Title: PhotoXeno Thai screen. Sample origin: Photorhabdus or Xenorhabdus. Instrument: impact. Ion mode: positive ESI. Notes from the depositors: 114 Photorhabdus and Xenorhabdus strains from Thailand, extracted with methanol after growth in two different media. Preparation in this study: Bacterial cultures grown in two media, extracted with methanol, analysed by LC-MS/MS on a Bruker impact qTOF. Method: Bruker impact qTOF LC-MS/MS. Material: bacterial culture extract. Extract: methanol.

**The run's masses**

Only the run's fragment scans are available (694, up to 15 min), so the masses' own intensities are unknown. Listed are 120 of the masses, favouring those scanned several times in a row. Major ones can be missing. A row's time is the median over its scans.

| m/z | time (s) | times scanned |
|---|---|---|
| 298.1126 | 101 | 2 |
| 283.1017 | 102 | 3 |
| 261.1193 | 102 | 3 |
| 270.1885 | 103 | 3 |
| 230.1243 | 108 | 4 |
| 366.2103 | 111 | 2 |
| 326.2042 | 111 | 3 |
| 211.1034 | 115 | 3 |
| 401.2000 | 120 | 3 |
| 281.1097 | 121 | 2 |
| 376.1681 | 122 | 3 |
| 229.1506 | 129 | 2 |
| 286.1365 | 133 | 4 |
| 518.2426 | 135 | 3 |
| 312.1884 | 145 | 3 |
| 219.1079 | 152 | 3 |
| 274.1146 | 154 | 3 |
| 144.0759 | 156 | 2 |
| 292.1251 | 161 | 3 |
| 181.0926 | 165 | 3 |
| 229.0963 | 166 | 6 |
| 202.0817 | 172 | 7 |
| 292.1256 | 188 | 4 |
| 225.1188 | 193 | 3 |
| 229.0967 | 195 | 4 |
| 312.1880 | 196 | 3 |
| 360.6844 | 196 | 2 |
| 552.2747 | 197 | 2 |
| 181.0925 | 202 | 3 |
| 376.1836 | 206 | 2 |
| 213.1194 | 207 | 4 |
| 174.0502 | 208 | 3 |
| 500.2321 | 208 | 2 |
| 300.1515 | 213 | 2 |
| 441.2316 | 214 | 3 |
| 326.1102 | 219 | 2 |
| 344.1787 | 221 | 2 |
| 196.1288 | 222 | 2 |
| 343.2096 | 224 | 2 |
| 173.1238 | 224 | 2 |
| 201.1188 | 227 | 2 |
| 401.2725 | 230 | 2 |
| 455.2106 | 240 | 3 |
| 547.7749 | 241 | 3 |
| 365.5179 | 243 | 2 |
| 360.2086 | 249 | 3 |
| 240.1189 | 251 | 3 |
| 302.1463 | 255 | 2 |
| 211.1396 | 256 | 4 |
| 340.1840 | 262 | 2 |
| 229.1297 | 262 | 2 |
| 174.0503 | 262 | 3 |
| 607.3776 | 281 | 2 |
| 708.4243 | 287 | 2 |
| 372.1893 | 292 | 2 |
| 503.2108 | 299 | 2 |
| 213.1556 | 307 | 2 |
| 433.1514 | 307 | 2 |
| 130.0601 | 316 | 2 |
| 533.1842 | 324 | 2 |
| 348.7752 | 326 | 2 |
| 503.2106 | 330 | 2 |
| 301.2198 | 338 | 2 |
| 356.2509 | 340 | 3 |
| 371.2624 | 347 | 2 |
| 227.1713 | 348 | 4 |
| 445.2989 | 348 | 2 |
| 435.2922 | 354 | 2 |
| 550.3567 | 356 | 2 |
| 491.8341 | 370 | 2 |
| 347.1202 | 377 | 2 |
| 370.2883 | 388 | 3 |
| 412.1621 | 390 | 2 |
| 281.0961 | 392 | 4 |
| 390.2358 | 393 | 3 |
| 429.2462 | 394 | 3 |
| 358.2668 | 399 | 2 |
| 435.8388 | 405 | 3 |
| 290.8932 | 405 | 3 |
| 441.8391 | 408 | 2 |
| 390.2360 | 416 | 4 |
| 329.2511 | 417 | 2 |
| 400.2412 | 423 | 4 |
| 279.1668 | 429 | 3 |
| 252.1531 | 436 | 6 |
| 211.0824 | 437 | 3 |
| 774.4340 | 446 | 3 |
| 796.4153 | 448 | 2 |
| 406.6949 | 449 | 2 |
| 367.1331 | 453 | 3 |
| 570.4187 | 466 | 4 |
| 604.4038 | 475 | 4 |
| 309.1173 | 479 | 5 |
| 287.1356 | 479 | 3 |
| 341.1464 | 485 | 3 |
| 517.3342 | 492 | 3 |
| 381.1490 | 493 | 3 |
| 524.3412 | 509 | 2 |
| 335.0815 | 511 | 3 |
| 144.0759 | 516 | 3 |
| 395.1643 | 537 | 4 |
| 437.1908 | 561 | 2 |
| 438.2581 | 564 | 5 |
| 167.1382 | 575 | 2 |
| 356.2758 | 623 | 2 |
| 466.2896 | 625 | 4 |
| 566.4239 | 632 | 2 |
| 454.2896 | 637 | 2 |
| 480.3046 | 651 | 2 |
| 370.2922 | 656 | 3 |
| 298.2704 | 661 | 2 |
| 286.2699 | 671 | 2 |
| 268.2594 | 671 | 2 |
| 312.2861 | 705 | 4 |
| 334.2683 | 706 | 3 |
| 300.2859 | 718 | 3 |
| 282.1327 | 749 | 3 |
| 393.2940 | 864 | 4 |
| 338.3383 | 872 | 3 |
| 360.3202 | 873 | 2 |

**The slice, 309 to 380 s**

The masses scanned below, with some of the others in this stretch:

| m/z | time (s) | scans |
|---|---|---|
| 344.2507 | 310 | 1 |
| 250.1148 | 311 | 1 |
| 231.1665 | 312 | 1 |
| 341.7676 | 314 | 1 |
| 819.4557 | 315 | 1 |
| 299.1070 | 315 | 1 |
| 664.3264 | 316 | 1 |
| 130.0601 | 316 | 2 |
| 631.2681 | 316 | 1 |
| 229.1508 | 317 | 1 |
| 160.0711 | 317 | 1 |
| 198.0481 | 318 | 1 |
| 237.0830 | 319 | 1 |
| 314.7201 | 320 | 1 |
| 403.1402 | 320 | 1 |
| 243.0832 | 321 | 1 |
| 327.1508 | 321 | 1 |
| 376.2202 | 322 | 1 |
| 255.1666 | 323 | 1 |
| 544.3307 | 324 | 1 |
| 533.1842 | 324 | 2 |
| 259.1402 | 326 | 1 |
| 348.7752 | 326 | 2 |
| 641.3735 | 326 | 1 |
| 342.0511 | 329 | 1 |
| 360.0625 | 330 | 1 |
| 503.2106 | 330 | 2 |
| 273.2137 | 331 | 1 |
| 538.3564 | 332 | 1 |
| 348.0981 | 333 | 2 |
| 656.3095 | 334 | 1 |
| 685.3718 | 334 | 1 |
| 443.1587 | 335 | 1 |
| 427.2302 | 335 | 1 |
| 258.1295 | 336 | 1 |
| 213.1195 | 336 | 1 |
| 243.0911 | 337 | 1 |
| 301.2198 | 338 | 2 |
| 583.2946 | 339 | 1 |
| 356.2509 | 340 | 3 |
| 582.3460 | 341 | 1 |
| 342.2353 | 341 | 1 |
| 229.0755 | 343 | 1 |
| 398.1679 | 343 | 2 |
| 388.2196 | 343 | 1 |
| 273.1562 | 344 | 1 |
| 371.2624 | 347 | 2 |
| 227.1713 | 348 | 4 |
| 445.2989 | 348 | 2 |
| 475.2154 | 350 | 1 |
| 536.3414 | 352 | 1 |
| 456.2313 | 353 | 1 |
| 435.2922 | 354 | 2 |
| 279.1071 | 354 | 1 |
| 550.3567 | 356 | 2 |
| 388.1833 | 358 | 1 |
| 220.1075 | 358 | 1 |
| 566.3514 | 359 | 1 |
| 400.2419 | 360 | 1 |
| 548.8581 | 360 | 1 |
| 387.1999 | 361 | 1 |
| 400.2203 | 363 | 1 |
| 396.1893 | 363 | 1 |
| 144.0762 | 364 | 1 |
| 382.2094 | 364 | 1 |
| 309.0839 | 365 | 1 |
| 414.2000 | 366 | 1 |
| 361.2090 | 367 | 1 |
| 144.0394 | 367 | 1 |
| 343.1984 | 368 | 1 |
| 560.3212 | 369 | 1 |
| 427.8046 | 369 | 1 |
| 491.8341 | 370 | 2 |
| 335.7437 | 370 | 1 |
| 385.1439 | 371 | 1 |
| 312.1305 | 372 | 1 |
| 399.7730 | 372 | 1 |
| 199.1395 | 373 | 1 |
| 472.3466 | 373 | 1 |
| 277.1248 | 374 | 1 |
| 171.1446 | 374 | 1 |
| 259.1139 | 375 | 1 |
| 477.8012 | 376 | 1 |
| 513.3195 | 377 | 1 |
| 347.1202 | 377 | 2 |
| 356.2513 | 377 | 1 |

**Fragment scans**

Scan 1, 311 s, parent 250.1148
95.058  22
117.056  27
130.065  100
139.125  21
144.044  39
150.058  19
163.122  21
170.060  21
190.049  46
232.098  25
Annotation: No confident formula. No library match.

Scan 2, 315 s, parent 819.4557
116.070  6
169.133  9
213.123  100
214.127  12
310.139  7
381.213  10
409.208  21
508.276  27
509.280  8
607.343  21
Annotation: Ion formula probably C39H63N8O11+. (p = 0.51).
Peak assignments: 116.070 C5H10NO2+; 169.133 C9H17N2O+; 213.123 C10H17N2O3+

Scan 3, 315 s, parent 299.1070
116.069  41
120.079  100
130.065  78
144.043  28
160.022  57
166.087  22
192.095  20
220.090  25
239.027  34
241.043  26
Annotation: Small ions: 116.069 C5H10NO2+. No confident formula. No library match.

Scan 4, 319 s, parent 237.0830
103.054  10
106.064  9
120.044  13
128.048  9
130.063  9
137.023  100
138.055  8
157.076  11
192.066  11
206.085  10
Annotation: Tentatively CC1OC(c2cccc(O)c2O)=NC1C(N)=O (C11H12N2O4, [M+H]+). A better scan would help confirm this. (p = 0.60).
Peak assignments: 103.054 C8H7+ (loss of C3H6N2O4); 106.064 C7H8N+ (loss of C4H5NO4); 120.044 C7H6NO+ (loss of C4H7NO3); 128.048 C9H6N+ (loss of C2H7NO4); 130.063 C9H8N+ (loss of C2H5NO4); 137.023 C7H5O3+ (loss of C4H8N2O); 138.055 C7H8NO2+ (loss of C4H5NO2); 157.076 C10H9N2+ (loss of CH4O4); 192.066 C10H10NO3+ (loss of CH3NO)
Structure candidates for C11H12N2O4 [M+H]+, most likely first: CC1OC(c2cccc(O)c2O)=NC1C(N)=O (0.60); something else (0.40)

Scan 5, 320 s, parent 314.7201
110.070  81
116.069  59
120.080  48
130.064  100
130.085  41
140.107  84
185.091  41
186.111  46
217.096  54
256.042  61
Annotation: No confident formula. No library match.

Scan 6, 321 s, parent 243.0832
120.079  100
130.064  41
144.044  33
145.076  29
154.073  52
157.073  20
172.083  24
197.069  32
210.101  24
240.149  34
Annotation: No confident formula. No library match.

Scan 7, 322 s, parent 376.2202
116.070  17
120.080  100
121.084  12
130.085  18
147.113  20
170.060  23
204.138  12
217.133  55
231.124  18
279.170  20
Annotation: Ion formula probably C20H30N3O4+. (p = 0.57).
Peak assignments: 116.070 C5H10NO2+; 130.085 C6H12NO2+; 147.113 C6H15N2O2+; 170.060 C11H8NO+; 204.138 C13H18NO+ (loss of C7H12N2O3); 217.133 C13H17N2O+ (loss of C7H13NO3); 279.170 C15H23N2O3+ (loss of C5H7NO)

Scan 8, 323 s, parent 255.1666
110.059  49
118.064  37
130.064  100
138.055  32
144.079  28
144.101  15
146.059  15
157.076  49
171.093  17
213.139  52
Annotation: No confident formula. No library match.

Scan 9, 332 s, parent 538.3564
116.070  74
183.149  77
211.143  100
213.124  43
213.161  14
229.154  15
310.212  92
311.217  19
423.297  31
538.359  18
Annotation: C27H48N5O6+; most likely C27H47N5O6 as [M+H]+. No structure assigned. A better scan would help confirm this. (p = 0.92).
Peak assignments: 116.070 C5H10NO2+; 183.149 C10H19N2O+; 211.143 C11H19N2O2+; 229.154 C11H21N2O3+; 310.212 C16H28N3O3+; 538.359 precursor

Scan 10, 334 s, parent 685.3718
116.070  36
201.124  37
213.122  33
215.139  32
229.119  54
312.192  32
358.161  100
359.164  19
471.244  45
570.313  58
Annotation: Small ions: 116.070 C5H10NO2+. No confident formula. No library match.

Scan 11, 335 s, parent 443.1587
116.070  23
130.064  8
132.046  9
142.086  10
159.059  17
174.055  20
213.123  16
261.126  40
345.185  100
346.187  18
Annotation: C16H32N2O8PS+; most likely C16H31N2O8PS as [M+H]+. No structure assigned. A better scan would help confirm this. (p = 0.85).
Peak assignments: 116.070 C5H10NO2+; 130.064 C9H8N+; 132.046 C5H10NOS+; 142.086 C7H12NO2+; 159.059 C6H11N2OS+; 345.185 C16H29N2O4S+ (loss of H3PO4)
Structure candidates for C16H31N2O8PS [M+H]+, most likely first: CCCCC(=O)SCCNC(=O)CCNC(=O)C(O)C(C)(C)COP(=O)(O)O (in silico) (0.10); CC(C)CC(=O)SCCNC(=O)CCNC(=O)C(O)C(C)(C)COP(=O)(O)O (in silico) (0.04); something else (0.86)

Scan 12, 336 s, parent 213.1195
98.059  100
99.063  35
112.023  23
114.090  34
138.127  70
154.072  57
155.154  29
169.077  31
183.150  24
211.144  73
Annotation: No confident formula. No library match.

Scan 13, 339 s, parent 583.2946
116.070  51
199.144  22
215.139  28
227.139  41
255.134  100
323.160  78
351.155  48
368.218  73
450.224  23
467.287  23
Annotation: Small ions: 116.070 C5H10NO2+. Candidate ion formulas, none certain: C25H48N2O11P+, score 0.15; C32H43N2O8+, score 0.11; C27H43N4O10+, score 0.10. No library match.

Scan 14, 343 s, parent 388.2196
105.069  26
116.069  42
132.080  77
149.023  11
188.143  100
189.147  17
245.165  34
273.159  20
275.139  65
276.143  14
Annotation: C21H30N3O4+; most likely C21H29N3O4 as [M+H]+. No structure assigned. (p = 0.78).
Peak assignments: 105.069 C8H9+; 116.069 C5H10NO2+; 132.080 C9H10N+; 149.023 C8H5O3+; 188.143 C13H18N+; 245.165 C15H21N2O+ (loss of C6H9NO3); 273.159 C16H21N2O2+ (loss of C5H9NO2)

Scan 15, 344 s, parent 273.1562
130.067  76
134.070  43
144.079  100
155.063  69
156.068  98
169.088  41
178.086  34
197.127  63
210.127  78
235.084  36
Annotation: Candidate ion formulas, none certain: C16H21N2O2+, score 0.13. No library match.

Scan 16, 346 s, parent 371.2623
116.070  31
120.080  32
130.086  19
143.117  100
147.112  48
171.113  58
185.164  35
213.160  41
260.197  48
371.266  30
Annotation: Ion formula probably C23H35N2O2+. A better scan would help confirm this. (p = 0.69).
Peak assignments: 116.070 C5H10NO2+; 130.086 C6H12NO2+; 143.117 C7H15N2O+; 147.112 C6H15N2O2+; 171.113 C8H15N2O2+; 185.164 C10H21N2O+ (loss of C13H14O); 213.160 C11H21N2O2+ (loss of C12H14); 260.197 C17H26NO+ (loss of C6H9NO); 371.266 precursor

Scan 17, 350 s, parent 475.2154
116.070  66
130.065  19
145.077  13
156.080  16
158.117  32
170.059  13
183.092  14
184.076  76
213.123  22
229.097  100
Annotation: Small ions: 130.065 C9H8N+, 116.070 C5H10NO2+. No confident formula. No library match.

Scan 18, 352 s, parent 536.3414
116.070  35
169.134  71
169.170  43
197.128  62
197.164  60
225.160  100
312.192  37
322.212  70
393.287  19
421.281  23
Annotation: C27H46N5O6+; most likely C27H45N5O6 as [M+H]+. No structure assigned. (p = 0.76).
Peak assignments: 116.070 C5H10NO2+; 169.134 C9H17N2O+; 169.170 C10H21N2+; 197.128 C10H17N2O2+; 197.164 C11H21N2O+; 225.160 C12H21N2O2+; 322.212 C17H28N3O3+

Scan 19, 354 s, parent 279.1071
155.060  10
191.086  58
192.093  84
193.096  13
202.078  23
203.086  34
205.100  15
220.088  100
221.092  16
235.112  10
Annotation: C17H15N2O2+; most likely C17H14N2O2 as [M+H]+. No structure assigned. (p = 0.73).
Peak assignments: 155.060 C10H7N2+ (loss of C7H8O2); 191.086 C15H11+ (loss of C2H4N2O2); 203.086 C16H11+ (loss of CH4N2O2); 205.100 C16H13+ (loss of CH2N2O2)

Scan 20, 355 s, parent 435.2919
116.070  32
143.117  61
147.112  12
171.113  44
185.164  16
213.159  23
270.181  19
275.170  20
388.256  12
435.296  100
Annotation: Small ions: 116.070 C5H10NO2+. No confident formula. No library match.

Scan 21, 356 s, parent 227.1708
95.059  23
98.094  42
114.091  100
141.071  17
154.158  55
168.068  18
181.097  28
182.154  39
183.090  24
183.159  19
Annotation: The ion at 114.091 would be the monomer if this is a proton-bound dimer. Small ions: 154.158 C10H20N+, 98.094 C6H12N+. No confident formula. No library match.

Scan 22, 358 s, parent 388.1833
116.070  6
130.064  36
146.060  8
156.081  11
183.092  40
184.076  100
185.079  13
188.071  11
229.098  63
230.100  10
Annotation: Candidate ion formulas, none certain: C20H26N3O5+, score 0.69. If right, neutral C20H25N3O5, [M+H]+. Under C20H26N3O5+: fragment formulas: 188.071 C11H10NO2+, 184.076 C12H10NO+, 183.092 C12H11N2+, 156.081 C11H10N+, 146.060 C9H8NO+, 130.064 C9H8N+, 116.070 C5H10NO2+. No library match.

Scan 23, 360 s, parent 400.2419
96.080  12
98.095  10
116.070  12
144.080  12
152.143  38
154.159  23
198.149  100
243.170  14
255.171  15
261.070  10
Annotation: Candidate ion formulas, none certain: C19H34N3O6+, score 0.72. If right, neutral C19H33N3O6, [M+H]+. Under C19H34N3O6+: assigned ions: 198.149 C11H20NO2+, 154.159 C10H20N+, 152.143 C10H18N+, 144.080 C10H10N+, 116.070 C5H10NO2+, 98.095 C6H12N+, 96.080 C6H10N+. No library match.

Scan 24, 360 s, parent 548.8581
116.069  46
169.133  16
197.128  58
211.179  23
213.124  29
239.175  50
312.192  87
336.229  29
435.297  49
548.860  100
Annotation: Small ions: 116.069 C5H10NO2+. No confident formula. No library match.

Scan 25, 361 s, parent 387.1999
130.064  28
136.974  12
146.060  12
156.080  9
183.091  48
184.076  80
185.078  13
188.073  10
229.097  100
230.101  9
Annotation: Candidate ion formulas, none certain: C20H27N4O4+, score 0.61. If right, neutral C20H26N4O4, [M+H]+. Under C20H27N4O4+: fragments: 229.097 C13H13N2O2+, 184.076 C12H10NO+, 183.091 C12H11N2+, 156.080 C11H10N+, 146.060 C9H8NO+, 130.064 C9H8N+. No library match.

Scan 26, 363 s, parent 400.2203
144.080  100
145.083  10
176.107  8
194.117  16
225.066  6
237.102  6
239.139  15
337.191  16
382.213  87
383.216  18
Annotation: C22H30N3O4+; most likely C22H29N3O4 as [M+H]+. No structure assigned. (p = 0.89).
Peak assignments: 144.080 C10H10N+; 176.107 C11H14NO+; 194.117 C11H16NO2+; 225.066 C13H9N2O2+ (loss of C9H21NO2); 237.102 C15H13N2O+ (loss of C7H17NO3); 239.139 C12H19N2O3+ (loss of C10H11NO); 337.191 C21H25N2O2+ (loss of CH5NO2); 382.213 C22H28N3O3+ (loss of H2O)

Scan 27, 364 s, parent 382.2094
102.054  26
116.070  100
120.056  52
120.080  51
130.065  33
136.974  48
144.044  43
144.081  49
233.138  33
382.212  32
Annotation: Ion formula probably C22H28N3O3+. This ion alone may not settle the call. (p = 0.84).
Peak assignments: 102.054 C4H8NO2+; 116.070 C5H10NO2+; 120.056 C6H6N3+; 130.065 C9H8N+; 144.044 C9H6NO+; 144.081 C10H10N+; 382.212 precursor

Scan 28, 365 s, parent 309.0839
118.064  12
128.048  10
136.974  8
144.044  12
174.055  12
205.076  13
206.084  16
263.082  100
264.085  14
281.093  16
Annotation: Ion formula probably C17H13N2O4+. (p = 0.68).
Peak assignments: 118.064 C8H8N+ (loss of C9H5NO4); 128.048 C9H6N+ (loss of C8H7NO4); 144.044 C9H6NO+ (loss of C8H7NO3); 174.055 C10H8NO2+ (loss of C7H5NO2); 205.076 C14H9N2+ (loss of C3H4O4); 263.082 C16H11N2O2+ (loss of CH2O2); 281.093 C16H13N2O3+ (loss of CO)
Structure candidates for C17H12N2O4 [M+H]+, most likely first: Flazin, O=C(O)c1cc2c([nH]c3ccccc32)c(-c2ccc(CO)o2)n1 (0.47); something else (0.53)

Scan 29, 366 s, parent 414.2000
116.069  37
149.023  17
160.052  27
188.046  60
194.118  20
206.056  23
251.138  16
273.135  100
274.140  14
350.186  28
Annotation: Ion formula probably C22H28N3O5+. (p = 0.61).
Peak assignments: 116.069 C5H10NO2+; 149.023 C8H5O3+; 194.118 C11H16NO2+; 206.056 C9H8N3O3+; 251.138 C13H19N2O3+ (loss of C9H9NO2); 273.135 C19H17N2+; 350.186 C21H24N3O2+ (loss of CH2O2 + H2O)

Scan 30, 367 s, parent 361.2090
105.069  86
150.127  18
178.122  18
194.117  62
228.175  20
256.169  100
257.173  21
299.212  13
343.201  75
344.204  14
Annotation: C20H29N2O4+; most likely C20H28N2O4 as [M+H]+. No structure assigned. (p = 0.82).
Peak assignments: 105.069 C8H9+; 150.127 C10H16N+; 178.122 C11H16NO+ (loss of C9H13NO3); 194.117 C11H16NO2+ (loss of C9H13NO2); 228.175 C16H22N+ (loss of C4H7NO4); 256.169 C17H22NO+ (loss of C3H7NO3); 299.212 C19H27N2O+ (loss of CH2O3); 343.201 C20H27N2O3+ (loss of H2O)

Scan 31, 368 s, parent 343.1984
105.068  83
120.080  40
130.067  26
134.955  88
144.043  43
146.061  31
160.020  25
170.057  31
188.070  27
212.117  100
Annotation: Ion formula probably C20H27N2O3+. This ion alone may not settle the call. (p = 0.79).
Peak assignments: 105.068 C8H9+; 144.043 C9H6NO+ (loss of C11H21NO2); 146.061 C9H8NO+ (loss of C11H19NO2); 170.057 C11H8NO+ (loss of C9H19NO2); 188.070 C11H10NO2+ (loss of C9H17NO)

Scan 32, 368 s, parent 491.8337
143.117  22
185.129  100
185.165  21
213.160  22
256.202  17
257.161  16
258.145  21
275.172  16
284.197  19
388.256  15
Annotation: No confident formula. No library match.

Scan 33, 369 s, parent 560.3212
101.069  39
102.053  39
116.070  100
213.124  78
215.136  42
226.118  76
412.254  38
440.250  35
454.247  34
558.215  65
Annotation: Small ions: 116.070 C5H10NO2+, 102.053 C4H8NO2+, 101.069 C4H9N2O+. No confident formula. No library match.

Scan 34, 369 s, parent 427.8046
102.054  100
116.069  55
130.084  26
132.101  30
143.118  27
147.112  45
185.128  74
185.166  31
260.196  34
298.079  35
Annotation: Small ions: 116.069 C5H10NO2+, 102.054 C4H8NO2+. No confident formula. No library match.

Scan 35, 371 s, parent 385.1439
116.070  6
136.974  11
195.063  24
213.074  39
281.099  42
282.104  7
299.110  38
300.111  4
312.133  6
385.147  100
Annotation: Likely CC(O)CC(=O)OC(C)CC(=O)OC(C)CC(=O)OC(C)CC(=O)O (C16H26O9, [M+Na]+). (p = 0.75).
Structure candidates for C16H26O9 [M+Na]+, most likely first: CC(O)CC(=O)OC(C)CC(=O)OC(C)CC(=O)OC(C)CC(=O)O (0.75); something else (0.25)

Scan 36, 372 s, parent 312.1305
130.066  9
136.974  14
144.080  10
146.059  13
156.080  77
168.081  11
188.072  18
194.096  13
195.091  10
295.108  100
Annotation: Composition C17H18N3O3+; not identified further. (p = 0.99).
Peak assignments: 144.080 C10H10N+ (loss of C7H8N2O3); 146.059 C9H8NO+ (loss of C8H10N2O2); 156.080 C11H10N+ (loss of C6H8N2O3); 168.081 C12H10N+ (loss of C5H8N2O3); 188.072 C11H10NO2+ (loss of C6H8N2O); 194.096 C14H12N+ (loss of C3H6N2O3); 195.091 C13H11N2+ (loss of C4H7NO3); 295.108 C17H15N2O3+ (loss of NH3)

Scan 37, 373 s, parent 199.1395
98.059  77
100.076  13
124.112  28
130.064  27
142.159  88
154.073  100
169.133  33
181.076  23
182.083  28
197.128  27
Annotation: Small ions: 124.112 C8H14N+. No confident formula. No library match.

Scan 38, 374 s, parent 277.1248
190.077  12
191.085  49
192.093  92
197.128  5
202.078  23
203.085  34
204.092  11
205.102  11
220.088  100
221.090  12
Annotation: Likely calcium adduct ion: CaC12H26O2Cl+. (p = 0.60)

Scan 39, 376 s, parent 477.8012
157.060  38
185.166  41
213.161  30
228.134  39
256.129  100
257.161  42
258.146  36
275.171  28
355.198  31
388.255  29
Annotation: No confident formula. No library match.

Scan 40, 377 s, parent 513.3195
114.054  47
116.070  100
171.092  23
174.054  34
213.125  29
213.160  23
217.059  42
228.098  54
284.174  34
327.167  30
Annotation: Small ions: 116.070 C5H10NO2+. No confident formula. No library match.

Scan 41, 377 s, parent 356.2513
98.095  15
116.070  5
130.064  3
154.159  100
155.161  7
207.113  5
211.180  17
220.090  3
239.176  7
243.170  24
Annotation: Small ions: 154.159 C10H20N+, 116.070 C5H10NO2+, 98.095 C6H12N+. Candidate ion formulas, none certain: C18H34N3O4+, score 0.29. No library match.

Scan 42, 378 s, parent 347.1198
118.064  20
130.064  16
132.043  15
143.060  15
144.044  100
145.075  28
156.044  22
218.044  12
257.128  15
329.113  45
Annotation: Likely calcium adduct ion: CaC17H25NO2S+. (p = 0.51)

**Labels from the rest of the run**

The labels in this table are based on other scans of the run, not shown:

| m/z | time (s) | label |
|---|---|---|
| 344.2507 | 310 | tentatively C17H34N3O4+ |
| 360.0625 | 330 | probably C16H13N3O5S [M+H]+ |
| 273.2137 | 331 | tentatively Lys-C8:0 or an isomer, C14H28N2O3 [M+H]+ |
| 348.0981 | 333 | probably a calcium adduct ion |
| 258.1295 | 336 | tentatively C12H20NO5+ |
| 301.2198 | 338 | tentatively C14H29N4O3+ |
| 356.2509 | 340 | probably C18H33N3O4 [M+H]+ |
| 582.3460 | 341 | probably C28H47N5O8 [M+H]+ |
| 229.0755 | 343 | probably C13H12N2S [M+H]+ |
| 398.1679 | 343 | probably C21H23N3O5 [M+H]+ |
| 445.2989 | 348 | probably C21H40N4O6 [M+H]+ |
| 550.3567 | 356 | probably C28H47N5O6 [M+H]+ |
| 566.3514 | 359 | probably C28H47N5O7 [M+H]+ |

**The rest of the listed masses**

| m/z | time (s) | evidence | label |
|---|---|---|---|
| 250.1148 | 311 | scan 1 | unlabelled |
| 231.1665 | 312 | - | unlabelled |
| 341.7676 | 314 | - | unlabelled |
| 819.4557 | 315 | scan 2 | tentatively C39H63N8O11+ |
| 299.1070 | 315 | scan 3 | unlabelled |
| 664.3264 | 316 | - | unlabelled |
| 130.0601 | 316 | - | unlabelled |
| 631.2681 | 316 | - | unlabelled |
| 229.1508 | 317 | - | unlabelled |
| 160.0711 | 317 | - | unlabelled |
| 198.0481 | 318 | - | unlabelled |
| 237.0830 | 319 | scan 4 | tentatively CC1OC(c2cccc(O)c2O)=NC1C(N)=O, C11H12N2O4 [M+H]+ |
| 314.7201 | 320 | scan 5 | unlabelled |
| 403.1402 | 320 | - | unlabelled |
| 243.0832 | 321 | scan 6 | unlabelled |
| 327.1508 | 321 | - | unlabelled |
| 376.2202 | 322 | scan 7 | tentatively C20H30N3O4+ |
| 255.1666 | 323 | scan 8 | unlabelled |
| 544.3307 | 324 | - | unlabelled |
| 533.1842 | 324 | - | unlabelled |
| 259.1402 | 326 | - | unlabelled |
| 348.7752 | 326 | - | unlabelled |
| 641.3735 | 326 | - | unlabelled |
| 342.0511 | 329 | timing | probably [M+H-H2O]+ of the molecule that gives 360.0625 (C16H13N3O5S) |
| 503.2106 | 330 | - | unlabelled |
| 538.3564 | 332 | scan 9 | probably C27H47N5O6 [M+H]+ |
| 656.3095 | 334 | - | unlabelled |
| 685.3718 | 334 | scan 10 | unlabelled |
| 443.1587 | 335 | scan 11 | probably C16H31N2O8PS [M+H]+ |
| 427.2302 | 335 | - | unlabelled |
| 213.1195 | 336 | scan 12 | unlabelled |
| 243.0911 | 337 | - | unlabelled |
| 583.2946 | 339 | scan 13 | unlabelled |
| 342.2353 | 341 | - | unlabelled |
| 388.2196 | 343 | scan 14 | probably C21H29N3O4 [M+H]+ |
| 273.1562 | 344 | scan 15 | unlabelled |
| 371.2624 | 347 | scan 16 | tentatively C23H35N2O2+ |
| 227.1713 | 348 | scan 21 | unlabelled |
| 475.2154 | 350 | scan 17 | unlabelled |
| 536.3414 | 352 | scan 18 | probably C27H45N5O6 [M+H]+ |
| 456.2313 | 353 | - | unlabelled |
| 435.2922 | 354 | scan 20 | unlabelled |
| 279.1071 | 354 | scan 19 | probably C17H14N2O2 [M+H]+ |
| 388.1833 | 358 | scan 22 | unlabelled |
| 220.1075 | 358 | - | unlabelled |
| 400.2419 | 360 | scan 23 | unlabelled |
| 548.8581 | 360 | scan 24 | unlabelled |
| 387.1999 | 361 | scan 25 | unlabelled |
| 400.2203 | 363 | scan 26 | probably C22H29N3O4 [M+H]+ |
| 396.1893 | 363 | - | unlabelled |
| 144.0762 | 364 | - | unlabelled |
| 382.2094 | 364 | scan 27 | tentatively C22H28N3O3+ |
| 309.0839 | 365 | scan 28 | tentatively C17H13N2O4+ |
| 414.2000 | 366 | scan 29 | tentatively C22H28N3O5+ |
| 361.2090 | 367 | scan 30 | probably C20H28N2O4 [M+H]+ |
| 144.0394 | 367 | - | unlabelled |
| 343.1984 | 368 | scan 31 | tentatively C20H27N2O3+ |
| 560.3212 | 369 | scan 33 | unlabelled |
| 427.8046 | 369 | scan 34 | unlabelled |
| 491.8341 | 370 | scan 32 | unlabelled |
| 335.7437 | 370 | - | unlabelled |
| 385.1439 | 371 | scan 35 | likely CC(O)CC(=O)OC(C)CC(=O)OC(C)CC(=O)OC(C)CC(=O)O, C16H26O9 [M+Na]+ |
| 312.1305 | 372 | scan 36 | C17H18N3O3+ |
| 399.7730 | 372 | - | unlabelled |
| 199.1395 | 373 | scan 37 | unlabelled |
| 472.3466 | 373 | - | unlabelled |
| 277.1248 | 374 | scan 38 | probably a calcium adduct ion |
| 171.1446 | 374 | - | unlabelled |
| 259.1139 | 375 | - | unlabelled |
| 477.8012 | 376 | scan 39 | unlabelled |
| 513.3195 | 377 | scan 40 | unlabelled |
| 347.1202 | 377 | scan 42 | probably a calcium adduct ion |
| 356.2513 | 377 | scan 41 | unlabelled |

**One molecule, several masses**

- At 330 s, 2 masses probably come from one molecule, C16H13N3O5S: 360.0625 [M+H]+ and 342.0511 [M+H-H2O]+.